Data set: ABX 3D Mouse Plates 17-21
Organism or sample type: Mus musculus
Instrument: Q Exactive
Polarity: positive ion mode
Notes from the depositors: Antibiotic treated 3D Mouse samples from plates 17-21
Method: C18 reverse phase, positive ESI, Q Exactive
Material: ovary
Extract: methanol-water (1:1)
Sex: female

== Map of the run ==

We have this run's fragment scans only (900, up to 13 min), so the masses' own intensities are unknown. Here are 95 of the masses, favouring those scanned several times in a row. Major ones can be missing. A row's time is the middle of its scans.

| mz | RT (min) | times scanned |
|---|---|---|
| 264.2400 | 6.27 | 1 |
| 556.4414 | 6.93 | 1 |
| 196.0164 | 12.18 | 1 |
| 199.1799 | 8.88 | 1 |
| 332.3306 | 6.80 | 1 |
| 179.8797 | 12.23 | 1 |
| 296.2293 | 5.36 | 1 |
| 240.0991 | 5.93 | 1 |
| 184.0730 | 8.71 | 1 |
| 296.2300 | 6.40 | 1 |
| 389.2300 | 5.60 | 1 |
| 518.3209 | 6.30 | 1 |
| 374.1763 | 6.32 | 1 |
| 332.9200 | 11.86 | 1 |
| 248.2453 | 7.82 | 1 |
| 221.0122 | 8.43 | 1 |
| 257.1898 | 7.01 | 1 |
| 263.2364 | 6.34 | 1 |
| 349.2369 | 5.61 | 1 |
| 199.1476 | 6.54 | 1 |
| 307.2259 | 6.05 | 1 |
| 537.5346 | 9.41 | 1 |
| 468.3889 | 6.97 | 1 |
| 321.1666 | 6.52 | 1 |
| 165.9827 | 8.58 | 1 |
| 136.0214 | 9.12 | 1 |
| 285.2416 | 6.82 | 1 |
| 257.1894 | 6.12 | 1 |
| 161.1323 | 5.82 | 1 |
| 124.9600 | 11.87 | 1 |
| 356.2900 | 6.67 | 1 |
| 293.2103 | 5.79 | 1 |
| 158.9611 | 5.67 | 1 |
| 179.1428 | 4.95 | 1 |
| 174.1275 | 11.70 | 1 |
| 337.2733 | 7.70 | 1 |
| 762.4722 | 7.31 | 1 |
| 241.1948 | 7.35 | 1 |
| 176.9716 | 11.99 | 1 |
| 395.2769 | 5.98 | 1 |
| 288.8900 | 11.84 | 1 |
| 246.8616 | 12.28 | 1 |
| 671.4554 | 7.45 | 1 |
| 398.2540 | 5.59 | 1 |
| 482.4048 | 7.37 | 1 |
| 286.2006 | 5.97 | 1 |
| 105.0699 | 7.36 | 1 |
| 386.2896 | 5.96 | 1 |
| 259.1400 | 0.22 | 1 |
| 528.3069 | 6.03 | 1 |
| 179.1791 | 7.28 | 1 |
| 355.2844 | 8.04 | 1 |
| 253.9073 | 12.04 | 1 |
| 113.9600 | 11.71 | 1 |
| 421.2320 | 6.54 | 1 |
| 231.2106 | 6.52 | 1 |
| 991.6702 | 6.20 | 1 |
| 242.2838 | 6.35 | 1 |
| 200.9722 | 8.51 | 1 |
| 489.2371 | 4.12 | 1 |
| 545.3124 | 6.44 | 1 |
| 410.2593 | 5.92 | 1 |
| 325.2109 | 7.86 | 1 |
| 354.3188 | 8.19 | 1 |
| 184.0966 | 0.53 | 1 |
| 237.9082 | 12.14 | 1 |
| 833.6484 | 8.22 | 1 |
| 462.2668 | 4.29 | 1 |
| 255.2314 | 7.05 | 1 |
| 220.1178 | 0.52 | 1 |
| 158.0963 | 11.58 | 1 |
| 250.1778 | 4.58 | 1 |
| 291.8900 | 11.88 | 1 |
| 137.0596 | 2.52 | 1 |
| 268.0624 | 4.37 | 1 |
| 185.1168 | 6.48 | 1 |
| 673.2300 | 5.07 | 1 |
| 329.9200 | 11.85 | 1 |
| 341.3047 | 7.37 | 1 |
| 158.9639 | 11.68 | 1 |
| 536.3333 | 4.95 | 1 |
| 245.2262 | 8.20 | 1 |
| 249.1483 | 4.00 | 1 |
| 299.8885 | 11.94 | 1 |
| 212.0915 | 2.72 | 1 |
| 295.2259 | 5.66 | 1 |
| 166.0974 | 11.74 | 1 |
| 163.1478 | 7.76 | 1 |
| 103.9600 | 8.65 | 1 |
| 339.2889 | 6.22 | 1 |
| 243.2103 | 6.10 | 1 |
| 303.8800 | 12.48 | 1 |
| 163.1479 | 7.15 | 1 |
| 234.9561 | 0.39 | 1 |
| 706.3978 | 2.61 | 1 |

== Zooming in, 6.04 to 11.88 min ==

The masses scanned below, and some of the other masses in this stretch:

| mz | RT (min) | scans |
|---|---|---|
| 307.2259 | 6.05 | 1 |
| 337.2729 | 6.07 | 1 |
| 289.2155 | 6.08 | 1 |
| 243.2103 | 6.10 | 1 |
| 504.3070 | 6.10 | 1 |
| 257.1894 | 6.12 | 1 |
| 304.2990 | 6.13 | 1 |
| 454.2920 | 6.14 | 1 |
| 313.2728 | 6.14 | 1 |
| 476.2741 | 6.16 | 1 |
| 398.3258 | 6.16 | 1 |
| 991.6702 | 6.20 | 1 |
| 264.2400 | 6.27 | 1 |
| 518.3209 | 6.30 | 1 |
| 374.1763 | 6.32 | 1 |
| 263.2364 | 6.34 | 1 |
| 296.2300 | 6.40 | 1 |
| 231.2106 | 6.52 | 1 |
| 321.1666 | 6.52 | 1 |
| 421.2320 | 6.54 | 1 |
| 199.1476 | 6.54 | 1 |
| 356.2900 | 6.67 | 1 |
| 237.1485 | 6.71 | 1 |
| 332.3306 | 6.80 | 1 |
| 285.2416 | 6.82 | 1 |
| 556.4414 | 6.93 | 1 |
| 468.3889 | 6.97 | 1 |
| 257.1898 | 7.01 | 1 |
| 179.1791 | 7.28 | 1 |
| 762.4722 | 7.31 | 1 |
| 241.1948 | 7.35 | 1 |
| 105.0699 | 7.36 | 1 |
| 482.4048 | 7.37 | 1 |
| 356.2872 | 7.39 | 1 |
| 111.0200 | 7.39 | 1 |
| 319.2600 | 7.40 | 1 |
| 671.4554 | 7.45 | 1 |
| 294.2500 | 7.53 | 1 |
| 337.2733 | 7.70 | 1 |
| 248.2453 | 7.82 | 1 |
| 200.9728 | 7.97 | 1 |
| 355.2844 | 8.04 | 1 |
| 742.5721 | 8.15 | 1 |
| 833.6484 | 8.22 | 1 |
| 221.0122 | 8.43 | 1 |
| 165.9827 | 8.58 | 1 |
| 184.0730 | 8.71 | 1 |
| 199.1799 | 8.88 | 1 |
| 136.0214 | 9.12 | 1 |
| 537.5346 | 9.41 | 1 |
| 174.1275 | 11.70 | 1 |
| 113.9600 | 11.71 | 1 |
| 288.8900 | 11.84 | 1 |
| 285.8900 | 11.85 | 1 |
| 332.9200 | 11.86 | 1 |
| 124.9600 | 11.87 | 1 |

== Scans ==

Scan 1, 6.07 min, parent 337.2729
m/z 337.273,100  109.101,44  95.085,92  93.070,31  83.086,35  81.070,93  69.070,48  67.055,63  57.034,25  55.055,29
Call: The ion is C21H37O3+.
Peak assignments:
  337.273: C21H37O3+ precursor
  109.101: C8H13+
  95.085: C7H11+
  93.070: C7H9+
  83.086: C6H11+
  81.070: C6H9+
  69.070: C5H9+
  67.055: C5H7+
  57.034: C3H5O+
  55.055: C4H7+

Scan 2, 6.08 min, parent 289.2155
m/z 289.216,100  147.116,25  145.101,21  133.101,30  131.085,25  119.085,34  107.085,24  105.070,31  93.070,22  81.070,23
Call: The ion is C19H29O2+.
Peak assignments:
  289.216: C19H29O2+ precursor
  147.116: C11H15+
  145.101: C11H13+
  133.101: C10H13+
  131.085: C10H11+
  119.085: C9H11+
  107.085: C8H11+
  105.070: C8H9+
  93.070: C7H9+
  81.070: C6H9+

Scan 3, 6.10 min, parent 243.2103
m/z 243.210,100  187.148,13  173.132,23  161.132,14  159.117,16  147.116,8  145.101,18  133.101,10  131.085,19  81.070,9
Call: The ion is C18H27+.
Peak assignments:
  243.210: C18H27+ precursor
  187.148: C14H19+ loss of C4H8
  173.132: C13H17+ loss of C5H10
  161.132: C12H17+ loss of C6H10
  159.117: C12H15+ loss of C6H12
  147.116: C11H15+ loss of C7H12
  145.101: C11H13+ loss of C7H14
  133.101: C10H13+
  131.085: C10H11+
  81.070: C6H9+

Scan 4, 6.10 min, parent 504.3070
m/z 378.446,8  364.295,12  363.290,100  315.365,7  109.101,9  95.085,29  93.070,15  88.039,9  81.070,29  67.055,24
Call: lysophosphatidylethanolamine; LPE 20:3; C25H46NO7P; [M+H]+.
Peak assignments:
  363.290: C23H39O3+
  109.101: C8H13+
  95.085: C7H11+
  93.070: C7H9+
  88.039: C3H6NO2+
  81.070: C6H9+
  67.055: C5H7+

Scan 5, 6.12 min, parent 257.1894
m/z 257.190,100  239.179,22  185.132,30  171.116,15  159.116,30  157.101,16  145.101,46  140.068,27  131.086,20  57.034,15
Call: The ion is C18H25O+.
Peak assignments:
  257.190: C18H25O+ precursor
  239.179: C18H23+ loss of H2O
  185.132: C14H17+ loss of C4H8O
  171.116: C13H15+ loss of C5H10O
  159.116: C12H15+ loss of C6H10O
  157.101: C12H13+
  145.101: C11H13+
  131.086: C10H11+
  57.034: C3H5O+

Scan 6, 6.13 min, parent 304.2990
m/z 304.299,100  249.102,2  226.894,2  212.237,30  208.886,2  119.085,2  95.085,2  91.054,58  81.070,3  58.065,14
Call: Benzododecinium, CCCCCCCCCCCC[N+](C)(C)Cc1ccccc1 or a close isomer (C21H38N, [M]+).
Peak assignments:
  304.299: C21H38N+ precursor
  212.237: C14H30N+ loss of C7H8
  95.085: C7H11+
  91.054: C7H7+
  81.070: C6H9+
  58.065: C3H8N+

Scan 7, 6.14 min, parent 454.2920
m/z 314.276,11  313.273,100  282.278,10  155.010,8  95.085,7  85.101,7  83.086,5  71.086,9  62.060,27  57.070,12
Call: Level 3: LPE 16:0 | C21H44NO7P | [M+H]+.
Peak assignments:
  313.273: C19H37O3+
  282.278: C18H36NO+
  155.010: C3H8O5P+
  95.085: C7H11+
  85.101: C6H13+
  83.086: C6H11+
  71.086: C5H11+
  62.060: C2H8NO+
  57.070: C4H9+

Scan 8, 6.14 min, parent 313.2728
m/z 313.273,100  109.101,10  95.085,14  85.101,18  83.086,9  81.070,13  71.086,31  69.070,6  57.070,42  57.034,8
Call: The ion is C19H37O3+. Possibly formed in the source.
Peak assignments:
  313.273: C19H37O3+ precursor
  109.101: C8H13+
  95.085: C7H11+
  85.101: C6H13+
  83.086: C6H11+
  81.070: C6H9+
  71.086: C5H11+
  69.070: C5H9+
  57.070: C4H9+
  57.034: C3H5O+

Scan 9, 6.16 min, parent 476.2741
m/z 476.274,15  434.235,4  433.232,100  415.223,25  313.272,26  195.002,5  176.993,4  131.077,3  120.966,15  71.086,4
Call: Appears at about the same time as scan 7, and the two masses fit one molecule, C21H44NO7P, as [M+H]+ there and [M+Na]+ here. C21H44NO7P, seen as [M+Na]+: LPE 16:0.
Peak assignments:
  476.274: C21H44NNaO7P+ precursor
  433.232: C19H39NaO7P+ loss of C2H5N
  415.223: C19H37NaO6P+ loss of C2H7NO
  313.272: C19H37O3+
  195.002: C3H9NaO6P+
  176.993: C3H7NaO5P+

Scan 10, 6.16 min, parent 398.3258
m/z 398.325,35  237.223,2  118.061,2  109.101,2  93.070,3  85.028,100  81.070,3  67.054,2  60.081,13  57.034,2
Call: The ion is C23H44NO4+.
Peak assignments:
  398.325: C23H44NO4+ precursor
  85.028: C4H5O2+
  60.081: C3H10N+

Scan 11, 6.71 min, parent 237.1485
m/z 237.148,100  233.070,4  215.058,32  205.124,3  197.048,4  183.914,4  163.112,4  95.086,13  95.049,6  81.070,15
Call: The ion is C14H21O3+. This scan alone may not settle the call.

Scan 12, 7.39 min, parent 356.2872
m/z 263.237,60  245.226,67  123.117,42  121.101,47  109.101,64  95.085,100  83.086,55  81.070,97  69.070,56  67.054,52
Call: Ion formula probably C21H39O4+. The selected precursor is its M+1 isotope peak.

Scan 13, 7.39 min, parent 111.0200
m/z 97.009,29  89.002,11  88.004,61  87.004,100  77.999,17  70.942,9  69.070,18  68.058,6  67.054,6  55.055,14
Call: Unknown.

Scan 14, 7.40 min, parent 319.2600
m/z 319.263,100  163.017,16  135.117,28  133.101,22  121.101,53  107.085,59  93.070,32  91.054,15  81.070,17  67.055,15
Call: Low-mass fragments fit 107.085 C8H11+, 93.070 C7H9+, 91.054 C7H7+, 81.070 C6H9+, 67.055 C5H7+. Commonly read as 91.054 (benzyl or tropylium), though other structures fit. Candidate ion formulas, none certain: C19H36NaO2+ 0.16.

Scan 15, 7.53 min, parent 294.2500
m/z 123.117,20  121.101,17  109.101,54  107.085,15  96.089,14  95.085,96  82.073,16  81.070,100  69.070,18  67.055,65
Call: A weak lead: FA 18:3 methyl ester, C19H32O2, [M+H]+. The selected precursor is its M+1 isotope peak.

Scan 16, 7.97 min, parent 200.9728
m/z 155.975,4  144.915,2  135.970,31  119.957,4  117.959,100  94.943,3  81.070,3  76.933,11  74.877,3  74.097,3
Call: Likely inorganic or metal-containing ion.

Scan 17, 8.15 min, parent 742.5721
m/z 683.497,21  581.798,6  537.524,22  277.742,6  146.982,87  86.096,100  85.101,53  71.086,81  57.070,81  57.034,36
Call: Ion C40H82NNaO7P+, likely [M+Na]+ of C40H82NO7P; structure open. Class: Glycerophospholipids.
Peak assignments:
  683.497: C37H73NaO7P+ loss of C3H9N
  537.524: C35H69O3+
  146.982: C2H5NaO4P+
  86.096: C5H12N+
  85.101: C6H13+
  71.086: C5H11+
  57.070: C4H9+
  57.034: C3H5O+

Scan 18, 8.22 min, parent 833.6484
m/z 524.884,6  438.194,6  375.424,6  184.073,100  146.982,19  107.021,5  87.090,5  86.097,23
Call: Ion formula probably C47H91N2NaO6P+.
Peak assignments:
  146.982: C2H5NaO4P+
  107.021: C3H4N2NaO+
  86.097: C5H12N+

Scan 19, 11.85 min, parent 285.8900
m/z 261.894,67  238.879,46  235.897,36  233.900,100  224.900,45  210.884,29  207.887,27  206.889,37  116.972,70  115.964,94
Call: Likely inorganic or metal-containing ion.

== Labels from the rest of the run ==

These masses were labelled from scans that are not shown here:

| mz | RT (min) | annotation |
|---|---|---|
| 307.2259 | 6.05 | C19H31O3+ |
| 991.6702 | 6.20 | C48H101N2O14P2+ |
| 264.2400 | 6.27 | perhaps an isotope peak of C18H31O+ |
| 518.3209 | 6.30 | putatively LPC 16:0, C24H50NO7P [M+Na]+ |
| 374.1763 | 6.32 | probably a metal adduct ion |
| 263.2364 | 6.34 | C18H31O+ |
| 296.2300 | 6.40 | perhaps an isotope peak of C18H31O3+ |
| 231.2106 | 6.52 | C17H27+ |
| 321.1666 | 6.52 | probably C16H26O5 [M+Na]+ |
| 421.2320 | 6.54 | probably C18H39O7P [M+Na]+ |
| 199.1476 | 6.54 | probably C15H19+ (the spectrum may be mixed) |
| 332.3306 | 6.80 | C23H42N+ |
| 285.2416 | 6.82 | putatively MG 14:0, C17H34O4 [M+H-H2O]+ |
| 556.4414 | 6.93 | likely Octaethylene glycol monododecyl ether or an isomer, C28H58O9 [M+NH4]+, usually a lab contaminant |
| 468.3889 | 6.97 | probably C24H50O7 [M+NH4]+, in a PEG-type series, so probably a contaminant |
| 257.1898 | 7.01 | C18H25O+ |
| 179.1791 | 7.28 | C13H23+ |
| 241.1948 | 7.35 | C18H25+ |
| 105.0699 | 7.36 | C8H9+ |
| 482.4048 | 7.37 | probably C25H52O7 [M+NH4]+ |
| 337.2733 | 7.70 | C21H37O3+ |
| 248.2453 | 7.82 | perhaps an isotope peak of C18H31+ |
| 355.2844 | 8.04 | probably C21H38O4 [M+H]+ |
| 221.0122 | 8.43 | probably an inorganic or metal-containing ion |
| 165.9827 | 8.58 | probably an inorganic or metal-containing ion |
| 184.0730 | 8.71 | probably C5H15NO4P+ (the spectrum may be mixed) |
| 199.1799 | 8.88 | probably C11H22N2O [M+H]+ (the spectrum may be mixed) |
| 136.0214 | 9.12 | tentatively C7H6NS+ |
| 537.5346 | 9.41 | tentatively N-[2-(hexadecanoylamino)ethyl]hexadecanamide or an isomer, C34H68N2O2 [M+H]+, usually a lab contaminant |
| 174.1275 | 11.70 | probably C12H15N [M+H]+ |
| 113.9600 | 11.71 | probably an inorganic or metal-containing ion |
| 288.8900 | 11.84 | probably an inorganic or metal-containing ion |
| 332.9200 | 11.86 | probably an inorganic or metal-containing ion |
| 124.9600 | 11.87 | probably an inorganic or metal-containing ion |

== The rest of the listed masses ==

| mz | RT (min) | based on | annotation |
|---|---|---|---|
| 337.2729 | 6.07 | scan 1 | C21H37O3+ |
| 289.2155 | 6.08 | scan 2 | C19H29O2+ |
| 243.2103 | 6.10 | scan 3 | C18H27+ |
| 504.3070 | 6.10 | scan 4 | LPE 20:3, C25H46NO7P [M+H]+ |
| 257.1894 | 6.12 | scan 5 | C18H25O+ |
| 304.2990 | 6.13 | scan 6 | Benzododecinium or an isomer, C21H38N [M]+, usually a lab contaminant |
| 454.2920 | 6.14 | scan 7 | LPE 16:0, C21H44NO7P [M+H]+ |
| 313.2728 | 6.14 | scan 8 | C19H37O3+ |
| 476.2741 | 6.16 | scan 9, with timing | probably [M+Na]+ of the molecule that gives 454.2920 (LPE 16:0) |
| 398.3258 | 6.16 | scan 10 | C23H44NO4+ |
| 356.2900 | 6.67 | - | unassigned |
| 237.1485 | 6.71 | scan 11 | probably C14H21O3+ |
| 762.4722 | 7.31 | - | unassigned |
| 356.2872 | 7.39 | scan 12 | perhaps an isotope peak of C21H39O4+ |
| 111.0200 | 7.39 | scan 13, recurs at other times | unassigned (perhaps background, or a peak's tail) |
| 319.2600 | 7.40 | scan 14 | unassigned |
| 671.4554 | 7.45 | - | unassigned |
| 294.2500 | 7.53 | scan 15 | perhaps an isotope peak of C19H33O2+ |
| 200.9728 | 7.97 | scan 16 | probably an inorganic or metal-containing ion |
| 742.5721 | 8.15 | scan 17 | probably C40H82NO7P [M+Na]+ |
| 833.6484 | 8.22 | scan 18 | tentatively C47H91N2NaO6P+ |
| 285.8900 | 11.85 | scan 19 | probably an inorganic or metal-containing ion |

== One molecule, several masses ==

- At 6.14 min, 2 masses probably come from one molecule, LPE 16:0 (C21H44NO7P): 454.2920 [M+H]+ and 476.2741 [M+Na]+.